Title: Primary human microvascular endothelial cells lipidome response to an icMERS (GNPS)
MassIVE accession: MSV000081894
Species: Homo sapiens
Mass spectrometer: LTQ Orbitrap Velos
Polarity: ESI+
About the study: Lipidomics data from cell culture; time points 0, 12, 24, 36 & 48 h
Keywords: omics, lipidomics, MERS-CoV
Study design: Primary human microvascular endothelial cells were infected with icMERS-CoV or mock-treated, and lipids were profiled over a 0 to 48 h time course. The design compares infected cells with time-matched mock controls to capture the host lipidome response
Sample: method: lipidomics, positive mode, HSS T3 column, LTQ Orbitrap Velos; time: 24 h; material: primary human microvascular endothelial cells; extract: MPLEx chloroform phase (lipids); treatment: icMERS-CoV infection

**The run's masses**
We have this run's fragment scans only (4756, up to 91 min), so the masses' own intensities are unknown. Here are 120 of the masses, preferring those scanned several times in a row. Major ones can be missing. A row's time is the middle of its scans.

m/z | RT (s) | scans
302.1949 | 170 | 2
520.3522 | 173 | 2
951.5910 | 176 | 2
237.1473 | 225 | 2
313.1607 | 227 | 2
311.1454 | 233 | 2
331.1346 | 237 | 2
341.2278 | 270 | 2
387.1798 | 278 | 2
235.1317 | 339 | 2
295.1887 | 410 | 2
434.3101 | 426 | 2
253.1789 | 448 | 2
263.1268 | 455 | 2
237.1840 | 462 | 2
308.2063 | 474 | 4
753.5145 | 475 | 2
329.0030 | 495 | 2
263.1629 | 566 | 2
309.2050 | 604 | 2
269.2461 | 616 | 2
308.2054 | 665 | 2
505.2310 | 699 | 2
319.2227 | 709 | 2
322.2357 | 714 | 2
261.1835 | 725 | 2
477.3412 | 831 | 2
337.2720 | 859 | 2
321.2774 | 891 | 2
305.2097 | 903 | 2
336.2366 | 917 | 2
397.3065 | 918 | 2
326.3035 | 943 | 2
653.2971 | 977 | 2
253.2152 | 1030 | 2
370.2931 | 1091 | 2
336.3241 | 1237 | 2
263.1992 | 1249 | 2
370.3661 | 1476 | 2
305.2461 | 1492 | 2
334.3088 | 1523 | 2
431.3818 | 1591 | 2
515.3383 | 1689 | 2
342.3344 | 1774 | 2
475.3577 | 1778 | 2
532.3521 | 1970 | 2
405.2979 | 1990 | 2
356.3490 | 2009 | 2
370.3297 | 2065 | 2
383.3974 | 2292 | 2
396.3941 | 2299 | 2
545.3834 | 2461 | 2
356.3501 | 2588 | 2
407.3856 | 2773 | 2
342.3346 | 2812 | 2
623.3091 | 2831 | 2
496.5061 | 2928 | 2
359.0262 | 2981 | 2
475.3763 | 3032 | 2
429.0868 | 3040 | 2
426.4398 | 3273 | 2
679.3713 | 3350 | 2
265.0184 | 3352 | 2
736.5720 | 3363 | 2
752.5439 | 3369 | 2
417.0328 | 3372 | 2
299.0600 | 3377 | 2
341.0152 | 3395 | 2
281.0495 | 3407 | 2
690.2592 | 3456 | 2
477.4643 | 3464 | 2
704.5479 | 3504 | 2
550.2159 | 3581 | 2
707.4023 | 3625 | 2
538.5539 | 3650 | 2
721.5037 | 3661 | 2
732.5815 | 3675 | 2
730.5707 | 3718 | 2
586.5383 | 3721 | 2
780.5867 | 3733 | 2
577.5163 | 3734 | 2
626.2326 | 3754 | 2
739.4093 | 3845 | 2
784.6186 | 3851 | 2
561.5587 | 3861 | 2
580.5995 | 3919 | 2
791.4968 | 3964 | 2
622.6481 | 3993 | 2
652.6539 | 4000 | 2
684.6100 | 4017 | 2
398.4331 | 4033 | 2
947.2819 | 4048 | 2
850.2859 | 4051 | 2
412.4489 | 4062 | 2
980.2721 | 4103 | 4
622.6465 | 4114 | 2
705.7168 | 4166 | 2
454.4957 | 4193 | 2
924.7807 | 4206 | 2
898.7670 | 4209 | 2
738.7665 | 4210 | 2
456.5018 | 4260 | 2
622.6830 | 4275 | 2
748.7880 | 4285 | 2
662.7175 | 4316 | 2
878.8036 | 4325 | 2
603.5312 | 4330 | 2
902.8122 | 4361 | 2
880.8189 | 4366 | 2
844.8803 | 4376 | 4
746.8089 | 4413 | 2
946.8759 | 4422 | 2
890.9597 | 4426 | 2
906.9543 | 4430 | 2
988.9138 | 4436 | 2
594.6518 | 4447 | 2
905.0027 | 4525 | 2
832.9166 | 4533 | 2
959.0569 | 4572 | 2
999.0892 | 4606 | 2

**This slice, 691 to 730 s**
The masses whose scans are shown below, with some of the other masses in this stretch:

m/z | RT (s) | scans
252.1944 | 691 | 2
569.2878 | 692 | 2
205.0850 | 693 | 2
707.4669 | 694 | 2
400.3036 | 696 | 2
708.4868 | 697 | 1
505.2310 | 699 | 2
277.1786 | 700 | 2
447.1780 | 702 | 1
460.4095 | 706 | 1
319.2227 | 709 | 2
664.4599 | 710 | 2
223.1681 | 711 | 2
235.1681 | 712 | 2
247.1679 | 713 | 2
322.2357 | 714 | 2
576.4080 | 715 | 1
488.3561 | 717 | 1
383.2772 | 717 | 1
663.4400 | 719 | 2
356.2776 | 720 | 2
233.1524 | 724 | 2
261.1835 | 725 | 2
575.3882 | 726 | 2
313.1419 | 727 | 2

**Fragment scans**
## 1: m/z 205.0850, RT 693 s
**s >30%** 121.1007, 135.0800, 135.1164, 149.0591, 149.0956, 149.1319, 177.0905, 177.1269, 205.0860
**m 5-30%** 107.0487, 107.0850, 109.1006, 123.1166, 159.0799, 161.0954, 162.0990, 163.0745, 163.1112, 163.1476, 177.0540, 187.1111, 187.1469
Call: Ion formula C12H13O3+; adduct and structure open. Estimated probability 0.94.
Annotated peaks: m/z 107.0487 C7H7O+ (loss of C5H6O2); m/z 107.0850 C8H11+ (loss of C4H2O3); m/z 121.1007 C9H13+ (loss of C3O3); m/z 135.0800 C9H11O+ (loss of C3H2O2); m/z 149.0591 C9H9O2+ (loss of C3H4O); m/z 149.0956 C10H13O+ (loss of C2O2); m/z 159.0799 C11H11O+ (loss of CH2O2); m/z 161.0954 C11H13O+ (loss of CO2); m/z 163.0745 C10H11O2+ (loss of C2H2O); m/z 177.0540 C10H9O3+ (loss of C2H4); m/z 177.0905 C11H13O2+ (loss of CO); m/z 205.0860 C12H13O3+ (precursor)

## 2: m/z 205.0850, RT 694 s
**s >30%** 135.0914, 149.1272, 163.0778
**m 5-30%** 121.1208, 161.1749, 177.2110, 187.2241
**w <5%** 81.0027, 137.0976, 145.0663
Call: Ion formula C12H13O3+; adduct and structure open. This scan alone may not settle the call. Some main peaks are unassigned, so the spectrum may be mixed.

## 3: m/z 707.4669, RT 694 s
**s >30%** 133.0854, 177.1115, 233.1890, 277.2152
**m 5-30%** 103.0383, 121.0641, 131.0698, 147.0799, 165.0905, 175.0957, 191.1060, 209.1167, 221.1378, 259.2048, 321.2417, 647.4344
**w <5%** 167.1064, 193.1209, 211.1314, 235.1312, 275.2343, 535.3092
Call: By mass alone: 133.0854 C6H13O3+, 131.0698 C6H11O3+, 121.0641 C8H9O+, 103.0383 C4H7O3+. Often a marker: 133.0854 (polyethylene glycol unit); isomers are possible. Tentative formulas, best first: C40H67O10+ 0.11; C35H67N2O12+ 0.09. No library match.

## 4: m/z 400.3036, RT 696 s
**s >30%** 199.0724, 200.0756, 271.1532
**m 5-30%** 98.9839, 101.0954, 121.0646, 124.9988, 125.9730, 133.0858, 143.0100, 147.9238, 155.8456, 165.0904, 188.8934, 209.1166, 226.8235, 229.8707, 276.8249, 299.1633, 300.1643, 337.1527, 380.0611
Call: Ion formula C22H42NO5+; adduct and structure open. Some main peaks are unassigned, so the spectrum may be mixed.

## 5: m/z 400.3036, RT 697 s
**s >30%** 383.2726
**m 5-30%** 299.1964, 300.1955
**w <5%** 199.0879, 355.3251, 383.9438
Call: Ion formula C22H42NO5+; adduct and structure open. This scan alone may not settle the call.

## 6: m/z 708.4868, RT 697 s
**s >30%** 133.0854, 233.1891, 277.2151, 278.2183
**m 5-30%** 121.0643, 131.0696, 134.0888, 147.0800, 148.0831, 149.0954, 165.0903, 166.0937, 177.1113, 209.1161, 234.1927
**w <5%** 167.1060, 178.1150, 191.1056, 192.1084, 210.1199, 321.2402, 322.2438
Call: [M+NH4]+ of C36H66O12; a weak lead is CCCCCCCCc1ccc(OCCOCCOCCOCCOCCOCCOCCOCCOCCOCCOCCO)cc1 or something close to it. Estimated probability 0.50.
Annotated peaks: m/z 121.0643 C8H9O+; m/z 131.0696 C6H11O3+; m/z 133.0854 C6H13O3+; m/z 147.0800 C10H11O+; m/z 149.0954 C10H13O+; m/z 165.0903 C10H13O2+; m/z 167.1060 C10H15O2+; m/z 177.1113 C8H17O4+; m/z 209.1161 C12H17O3+; m/z 233.1891 C16H25O+; m/z 277.2151 C18H29O2+; m/z 321.2402 C20H33O3+
Structure candidates for C36H66O12 [M+NH4]+, most likely first: CCCCCCCCc1ccc(OCCOCCOCCOCCOCCOCCOCCOCCOCCOCCOCCO)cc1 0.21; Octoxynol-11, CC(C)(C)CC(C)(C)c1ccc(OCCOCCOCCOCCOCCOCCOCCOCCOCCOCCOCCO)cc1 0.19; none of these 0.60

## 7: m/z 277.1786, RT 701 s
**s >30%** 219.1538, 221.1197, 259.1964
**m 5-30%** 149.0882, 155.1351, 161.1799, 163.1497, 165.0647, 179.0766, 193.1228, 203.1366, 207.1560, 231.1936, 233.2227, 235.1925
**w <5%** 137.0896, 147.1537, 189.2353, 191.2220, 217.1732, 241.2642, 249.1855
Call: Ion formula C17H25O3+; adduct and structure open. This scan alone may not settle the call. Some main peaks are unassigned, so the spectrum may be mixed.

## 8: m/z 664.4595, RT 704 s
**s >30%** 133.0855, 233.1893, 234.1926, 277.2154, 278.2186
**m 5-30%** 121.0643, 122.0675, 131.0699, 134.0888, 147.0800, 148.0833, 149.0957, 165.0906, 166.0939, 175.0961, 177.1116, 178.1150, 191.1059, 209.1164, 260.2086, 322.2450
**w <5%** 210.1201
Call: [M+NH4]+ of C34H62O11; a weak lead is Oxtoxynol-10, CC(C)(C)CC(C)(C)c1ccc(OCCOCCOCCOCCOCCOCCOCCOCCOCCOCCO)cc1 or something close to it. Estimated probability 0.51. Class: Benzene and substituted derivatives.
Annotated peaks: m/z 121.0643 C8H9O+; m/z 131.0699 C6H11O3+; m/z 133.0855 C6H13O3+; m/z 147.0800 C10H11O+; m/z 149.0957 C10H13O+; m/z 165.0906 C10H13O2+; m/z 175.0961 C8H15O4+; m/z 177.1116 C8H17O4+; m/z 191.1059 C12H15O2+; m/z 209.1164 C12H17O3+; m/z 233.1893 C16H25O+; m/z 277.2154 C18H29O2+
Structure candidates for C34H62O11 [M+NH4]+, most likely first: Oxtoxynol-10, CC(C)(C)CC(C)(C)c1ccc(OCCOCCOCCOCCOCCOCCOCCOCCOCCOCCO)cc1 0.36; CCCCCCCCc1ccc(OCCOCCOCCOCCOCCOCCOCCOCCOCCOCCO)cc1 0.08; CCCCCC(C)(C)c1ccc(OCCOCCOCCOCCOCCOCCOCCOCCOCCOCCO)cc1 0.05; none of these 0.51

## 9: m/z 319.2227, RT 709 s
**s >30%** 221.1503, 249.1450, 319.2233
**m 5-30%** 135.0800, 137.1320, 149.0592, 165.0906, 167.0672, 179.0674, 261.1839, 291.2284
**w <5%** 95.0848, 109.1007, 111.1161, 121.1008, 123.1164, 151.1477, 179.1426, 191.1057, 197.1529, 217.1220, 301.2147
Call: Best ion formula, uncertain: C18H32NaO3+. This scan alone may not settle the call. Estimated probability 0.66.
Annotated peaks: m/z 135.0800 C9H11O+; m/z 137.1320 C10H17+ (loss of C8H15NaO3); m/z 151.1477 C11H19+ (loss of C7H13NaO3); m/z 165.0906 C10H13O2+; m/z 167.0672 C7H12NaO3+ (loss of C11H20); m/z 179.0674 C8H12NaO3+ (loss of C10H20); m/z 197.1529 C12H21O2+ (loss of C6H11NaO); m/z 221.1503 C12H22NaO2+ (loss of C6H10O); m/z 249.1450 C13H22NaO3+ (loss of C5H10); m/z 291.2284 C17H32NaO2+ (loss of CO); m/z 319.2233 C18H32NaO3+ (precursor)

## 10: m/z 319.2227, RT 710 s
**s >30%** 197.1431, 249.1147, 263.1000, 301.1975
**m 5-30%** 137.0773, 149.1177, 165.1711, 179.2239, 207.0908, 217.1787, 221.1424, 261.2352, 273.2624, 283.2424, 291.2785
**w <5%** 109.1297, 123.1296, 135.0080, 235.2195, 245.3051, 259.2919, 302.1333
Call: Best ion formula, uncertain: C18H32NaO3+. This scan alone may not settle the call. Some main peaks are unassigned, so the spectrum may be mixed.

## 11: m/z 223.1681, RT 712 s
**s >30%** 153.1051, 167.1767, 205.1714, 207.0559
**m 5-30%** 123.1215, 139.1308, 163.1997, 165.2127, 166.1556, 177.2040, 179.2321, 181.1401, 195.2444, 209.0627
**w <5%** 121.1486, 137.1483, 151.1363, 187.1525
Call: Ion formula C14H23O2+; adduct and structure open. This scan alone may not settle the call.

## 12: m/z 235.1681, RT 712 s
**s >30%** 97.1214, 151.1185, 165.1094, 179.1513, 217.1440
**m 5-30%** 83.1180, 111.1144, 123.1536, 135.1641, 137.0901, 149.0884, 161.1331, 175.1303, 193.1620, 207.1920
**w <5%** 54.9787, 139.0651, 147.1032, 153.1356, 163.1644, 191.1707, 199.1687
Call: Best ion formula, uncertain: C15H23O2+. This scan alone may not settle the call. Some main peaks are unassigned, so the spectrum may be mixed.

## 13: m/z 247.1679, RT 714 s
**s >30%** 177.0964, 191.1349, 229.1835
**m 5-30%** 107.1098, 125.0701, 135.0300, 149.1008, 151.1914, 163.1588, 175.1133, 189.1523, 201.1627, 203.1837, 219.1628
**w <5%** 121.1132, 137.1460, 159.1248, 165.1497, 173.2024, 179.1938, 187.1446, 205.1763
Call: Ion formula C16H23O2+; adduct and structure open. This scan alone may not settle the call. Some main peaks are unassigned, so the spectrum may be mixed.

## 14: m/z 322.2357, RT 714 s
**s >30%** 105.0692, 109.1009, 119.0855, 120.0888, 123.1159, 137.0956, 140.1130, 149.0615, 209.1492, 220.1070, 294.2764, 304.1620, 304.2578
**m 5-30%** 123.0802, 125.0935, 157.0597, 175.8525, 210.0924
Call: By mass alone: 137.0956 C9H13O+, 123.1159 C9H15+, 123.0802 C8H11O+, 119.0855 C9H11+, 109.1009 C8H13+, 105.0692 C8H9+. Formula: undetermined. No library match.

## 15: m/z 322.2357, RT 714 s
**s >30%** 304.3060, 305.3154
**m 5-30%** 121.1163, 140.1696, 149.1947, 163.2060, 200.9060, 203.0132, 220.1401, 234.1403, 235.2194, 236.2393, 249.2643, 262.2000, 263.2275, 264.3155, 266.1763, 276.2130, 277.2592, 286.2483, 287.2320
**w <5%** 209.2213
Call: Best ion formula, uncertain: C19H32NO3+. This scan alone may not settle the call.

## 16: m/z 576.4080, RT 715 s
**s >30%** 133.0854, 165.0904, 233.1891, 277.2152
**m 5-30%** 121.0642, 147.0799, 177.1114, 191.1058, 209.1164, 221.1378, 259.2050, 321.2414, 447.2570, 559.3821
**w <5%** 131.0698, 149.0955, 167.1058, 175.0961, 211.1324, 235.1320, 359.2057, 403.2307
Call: Tentatively Anapoe-X-114, CC(C)(C)CC(C)(C)c1ccc(OCCOCCOCCOCCOCCOCCOCCOCCO)cc1 (C30H54O9, [M+NH4]+). Estimated probability 0.61. Class: Benzene and substituted derivatives.
Annotated peaks: m/z 121.0642 C8H9O+; m/z 131.0698 C6H11O3+; m/z 133.0854 C6H13O3+; m/z 147.0799 C10H11O+; m/z 149.0955 C10H13O+; m/z 165.0904 C10H13O2+; m/z 177.1114 C8H17O4+; m/z 191.1058 C12H15O2+; m/z 209.1164 C12H17O3+; m/z 221.1378 C10H21O5+; m/z 233.1891 C16H25O+; m/z 259.2050 C18H27O+; m/z 277.2152 C18H29O2+; m/z 447.2570 C22H39O9+ (loss of C8H19N); m/z 559.3821 C30H55O9+ (loss of NH3)
Structure candidates for C30H54O9 [M+NH4]+, most likely first: Anapoe-X-114, CC(C)(C)CC(C)(C)c1ccc(OCCOCCOCCOCCOCCOCCOCCOCCO)cc1 0.61; none of these 0.39

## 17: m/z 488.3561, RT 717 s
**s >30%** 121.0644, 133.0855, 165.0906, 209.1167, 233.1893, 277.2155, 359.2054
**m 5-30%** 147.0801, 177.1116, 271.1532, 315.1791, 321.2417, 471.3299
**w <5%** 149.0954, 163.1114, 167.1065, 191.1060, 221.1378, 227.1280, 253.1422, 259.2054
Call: Likely CC(C)(C)CC(C)(C)c1ccc(OCCOCCOCCOCCOCCOCCO)cc1 (C26H46O7, [M+NH4]+). Estimated probability 0.73. Class: Benzene and substituted derivatives.
Annotated peaks: m/z 121.0644 C8H9O+; m/z 147.0801 C10H11O+; m/z 165.0906 C10H13O2+; m/z 191.1060 C12H15O2+; m/z 209.1167 C12H17O3+; m/z 233.1893 C16H25O+ from *CCOc1ccc(C(C)(C)CC(C)(C)C)cc1; m/z 271.1532 C14H23O5+; m/z 315.1791 C16H27O6+ (loss of C10H23NO); m/z 359.2054 C18H31O7+ from *c1ccc(OCCOCCOCCOCCOCCOCCO)cc1; m/z 471.3299 C26H47O7+ (loss of NH3)
Structure candidates for C26H46O7 [M+NH4]+, most likely first: CC(C)(C)CC(C)(C)c1ccc(OCCOCCOCCOCCOCCOCCO)cc1 0.73; none of these 0.27

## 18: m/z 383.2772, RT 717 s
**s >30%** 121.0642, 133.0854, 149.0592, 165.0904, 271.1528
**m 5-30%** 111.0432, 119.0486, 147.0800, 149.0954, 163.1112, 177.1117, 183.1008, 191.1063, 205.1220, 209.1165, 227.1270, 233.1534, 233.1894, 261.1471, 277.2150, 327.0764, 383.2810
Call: Likely Triton X-45(n=4), CC(C)(C)CC(C)(C)c1ccc(OCCOCCOCCOCCO)cc1 (C22H38O5, [M+H]+). Estimated probability 0.75. Class: Benzene and substituted derivatives.
Annotated peaks: m/z 111.0432 C6H7O2+; m/z 119.0486 C8H7O+; m/z 121.0642 C8H9O+; m/z 147.0800 C10H11O+; m/z 149.0592 C9H9O2+; m/z 149.0954 C10H13O+; m/z 163.1112 C11H15O+; m/z 165.0904 C10H13O2+; m/z 183.1008 C10H15O3+; m/z 191.1063 C12H15O2+; m/z 205.1220 C13H17O2+; m/z 209.1165 C12H17O3+ (loss of C10H22O2); m/z 227.1270 C12H19O4+ (loss of C10H20O); m/z 233.1894 C16H25O+ from *CCOc1ccc(C(C)(C)CC(C)(C)C)cc1; m/z 271.1528 C14H23O5+ from *c1ccc(OCCOCCOCCOCCO)cc1; m/z 277.2150 C18H29O2+ from *CCOCCOc1ccc(C(C)(C)CC(C)(C)C)cc1; m/z 383.2810 C22H39O5+ (precursor)
Structure candidates for C22H38O5 [M+H]+, most likely first: Triton X-45(n=4), CC(C)(C)CC(C)(C)c1ccc(OCCOCCOCCOCCO)cc1 0.75; none of these 0.25

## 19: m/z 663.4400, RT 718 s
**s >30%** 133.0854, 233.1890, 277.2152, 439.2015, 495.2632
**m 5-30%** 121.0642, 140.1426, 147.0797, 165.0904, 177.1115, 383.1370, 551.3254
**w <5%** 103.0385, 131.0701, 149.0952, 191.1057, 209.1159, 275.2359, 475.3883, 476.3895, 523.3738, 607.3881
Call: By mass alone: 140.1426 C9H18N+, 133.0854 C6H13O3+, 121.0642 C8H9O+. Often a marker: 133.0854 (polyethylene glycol unit); isomers are possible. Formula: undetermined. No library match.

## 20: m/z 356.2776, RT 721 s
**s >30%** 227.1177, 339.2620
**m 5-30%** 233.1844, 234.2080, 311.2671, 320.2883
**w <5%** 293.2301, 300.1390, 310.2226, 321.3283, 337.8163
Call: Best ion formula, uncertain: C20H38NO4+. This scan alone may not settle the call. Some main peaks are unassigned, so the spectrum may be mixed.

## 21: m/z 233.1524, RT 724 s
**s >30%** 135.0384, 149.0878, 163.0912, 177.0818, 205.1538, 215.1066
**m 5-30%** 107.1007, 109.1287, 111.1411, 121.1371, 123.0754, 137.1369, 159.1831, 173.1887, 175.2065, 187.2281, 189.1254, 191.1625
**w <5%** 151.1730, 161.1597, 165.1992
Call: Ion formula C15H21O2+; adduct and structure open. This scan alone may not settle the call. Some main peaks are unassigned, so the spectrum may be mixed.

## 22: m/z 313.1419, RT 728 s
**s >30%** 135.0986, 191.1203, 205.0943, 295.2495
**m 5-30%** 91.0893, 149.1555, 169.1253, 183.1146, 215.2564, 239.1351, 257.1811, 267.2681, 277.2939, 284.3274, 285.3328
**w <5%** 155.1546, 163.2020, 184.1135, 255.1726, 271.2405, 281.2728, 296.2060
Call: Ion formula C19H21O4+; adduct and structure open. This scan alone may not settle the call. Some main peaks are unassigned, so the spectrum may be mixed.

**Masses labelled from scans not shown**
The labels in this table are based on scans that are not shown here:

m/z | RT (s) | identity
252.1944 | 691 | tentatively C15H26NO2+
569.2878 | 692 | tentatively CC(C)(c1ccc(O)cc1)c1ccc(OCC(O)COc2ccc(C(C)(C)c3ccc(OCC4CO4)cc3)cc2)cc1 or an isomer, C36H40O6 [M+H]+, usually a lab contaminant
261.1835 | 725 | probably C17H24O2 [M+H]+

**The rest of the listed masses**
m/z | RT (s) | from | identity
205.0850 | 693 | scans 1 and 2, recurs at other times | C12H13O3+ (perhaps background, or a peak's tail)
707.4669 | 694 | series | probably a PEG-type polymer or detergent, in a series with steps of C2H4O
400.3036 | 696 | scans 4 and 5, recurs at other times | probably C22H42NO5+ (the spectrum may be mixed) (perhaps background, or a peak's tail)
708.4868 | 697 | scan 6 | tentatively CCCCCCCCc1ccc(OCCOCCOCCOCCOCCOCCOCCOCCOCCOCCOCCO)cc1 or an isomer, C36H66O12 [M+NH4]+, usually a lab contaminant
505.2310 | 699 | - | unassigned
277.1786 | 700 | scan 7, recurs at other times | probably C17H25O3+ (the spectrum may be mixed) (perhaps background, or a peak's tail)
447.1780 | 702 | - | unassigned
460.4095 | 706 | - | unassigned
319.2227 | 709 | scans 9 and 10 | tentatively C18H32NaO3+
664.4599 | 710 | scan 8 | tentatively Oxtoxynol-10 or an isomer, C34H62O11 [M+NH4]+, usually a lab contaminant
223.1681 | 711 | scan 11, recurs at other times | probably C14H23O2+ (perhaps background, or a peak's tail)
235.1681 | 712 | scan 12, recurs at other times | tentatively C15H23O2+ (the spectrum may be mixed) (perhaps background, or a peak's tail)
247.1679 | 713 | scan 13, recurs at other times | probably C16H23O2+ (the spectrum may be mixed) (perhaps background, or a peak's tail)
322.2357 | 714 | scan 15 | tentatively C19H32NO3+
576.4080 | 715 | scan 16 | tentatively Anapoe-X-114, C30H54O9 [M+NH4]+, usually a lab contaminant
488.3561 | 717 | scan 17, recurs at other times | likely CC(C)(C)CC(C)(C)c1ccc(OCCOCCOCCOCCOCCOCCO)cc1, C26H46O7 [M+NH4]+, usually a lab contaminant (perhaps background, or a peak's tail)
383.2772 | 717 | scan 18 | likely Triton X-45(n=4), C22H38O5 [M+H]+, usually a lab contaminant
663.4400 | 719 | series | probably a PEG-type polymer or detergent, in a series with steps of C2H4O
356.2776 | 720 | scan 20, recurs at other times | tentatively C20H38NO4+ (the spectrum may be mixed) (perhaps background, or a peak's tail)
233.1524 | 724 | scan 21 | probably C15H21O2+ (the spectrum may be mixed)
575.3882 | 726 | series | probably a PEG-type polymer or detergent, in a series with steps of C2H4O
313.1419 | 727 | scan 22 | probably C19H21O4+ (the spectrum may be mixed)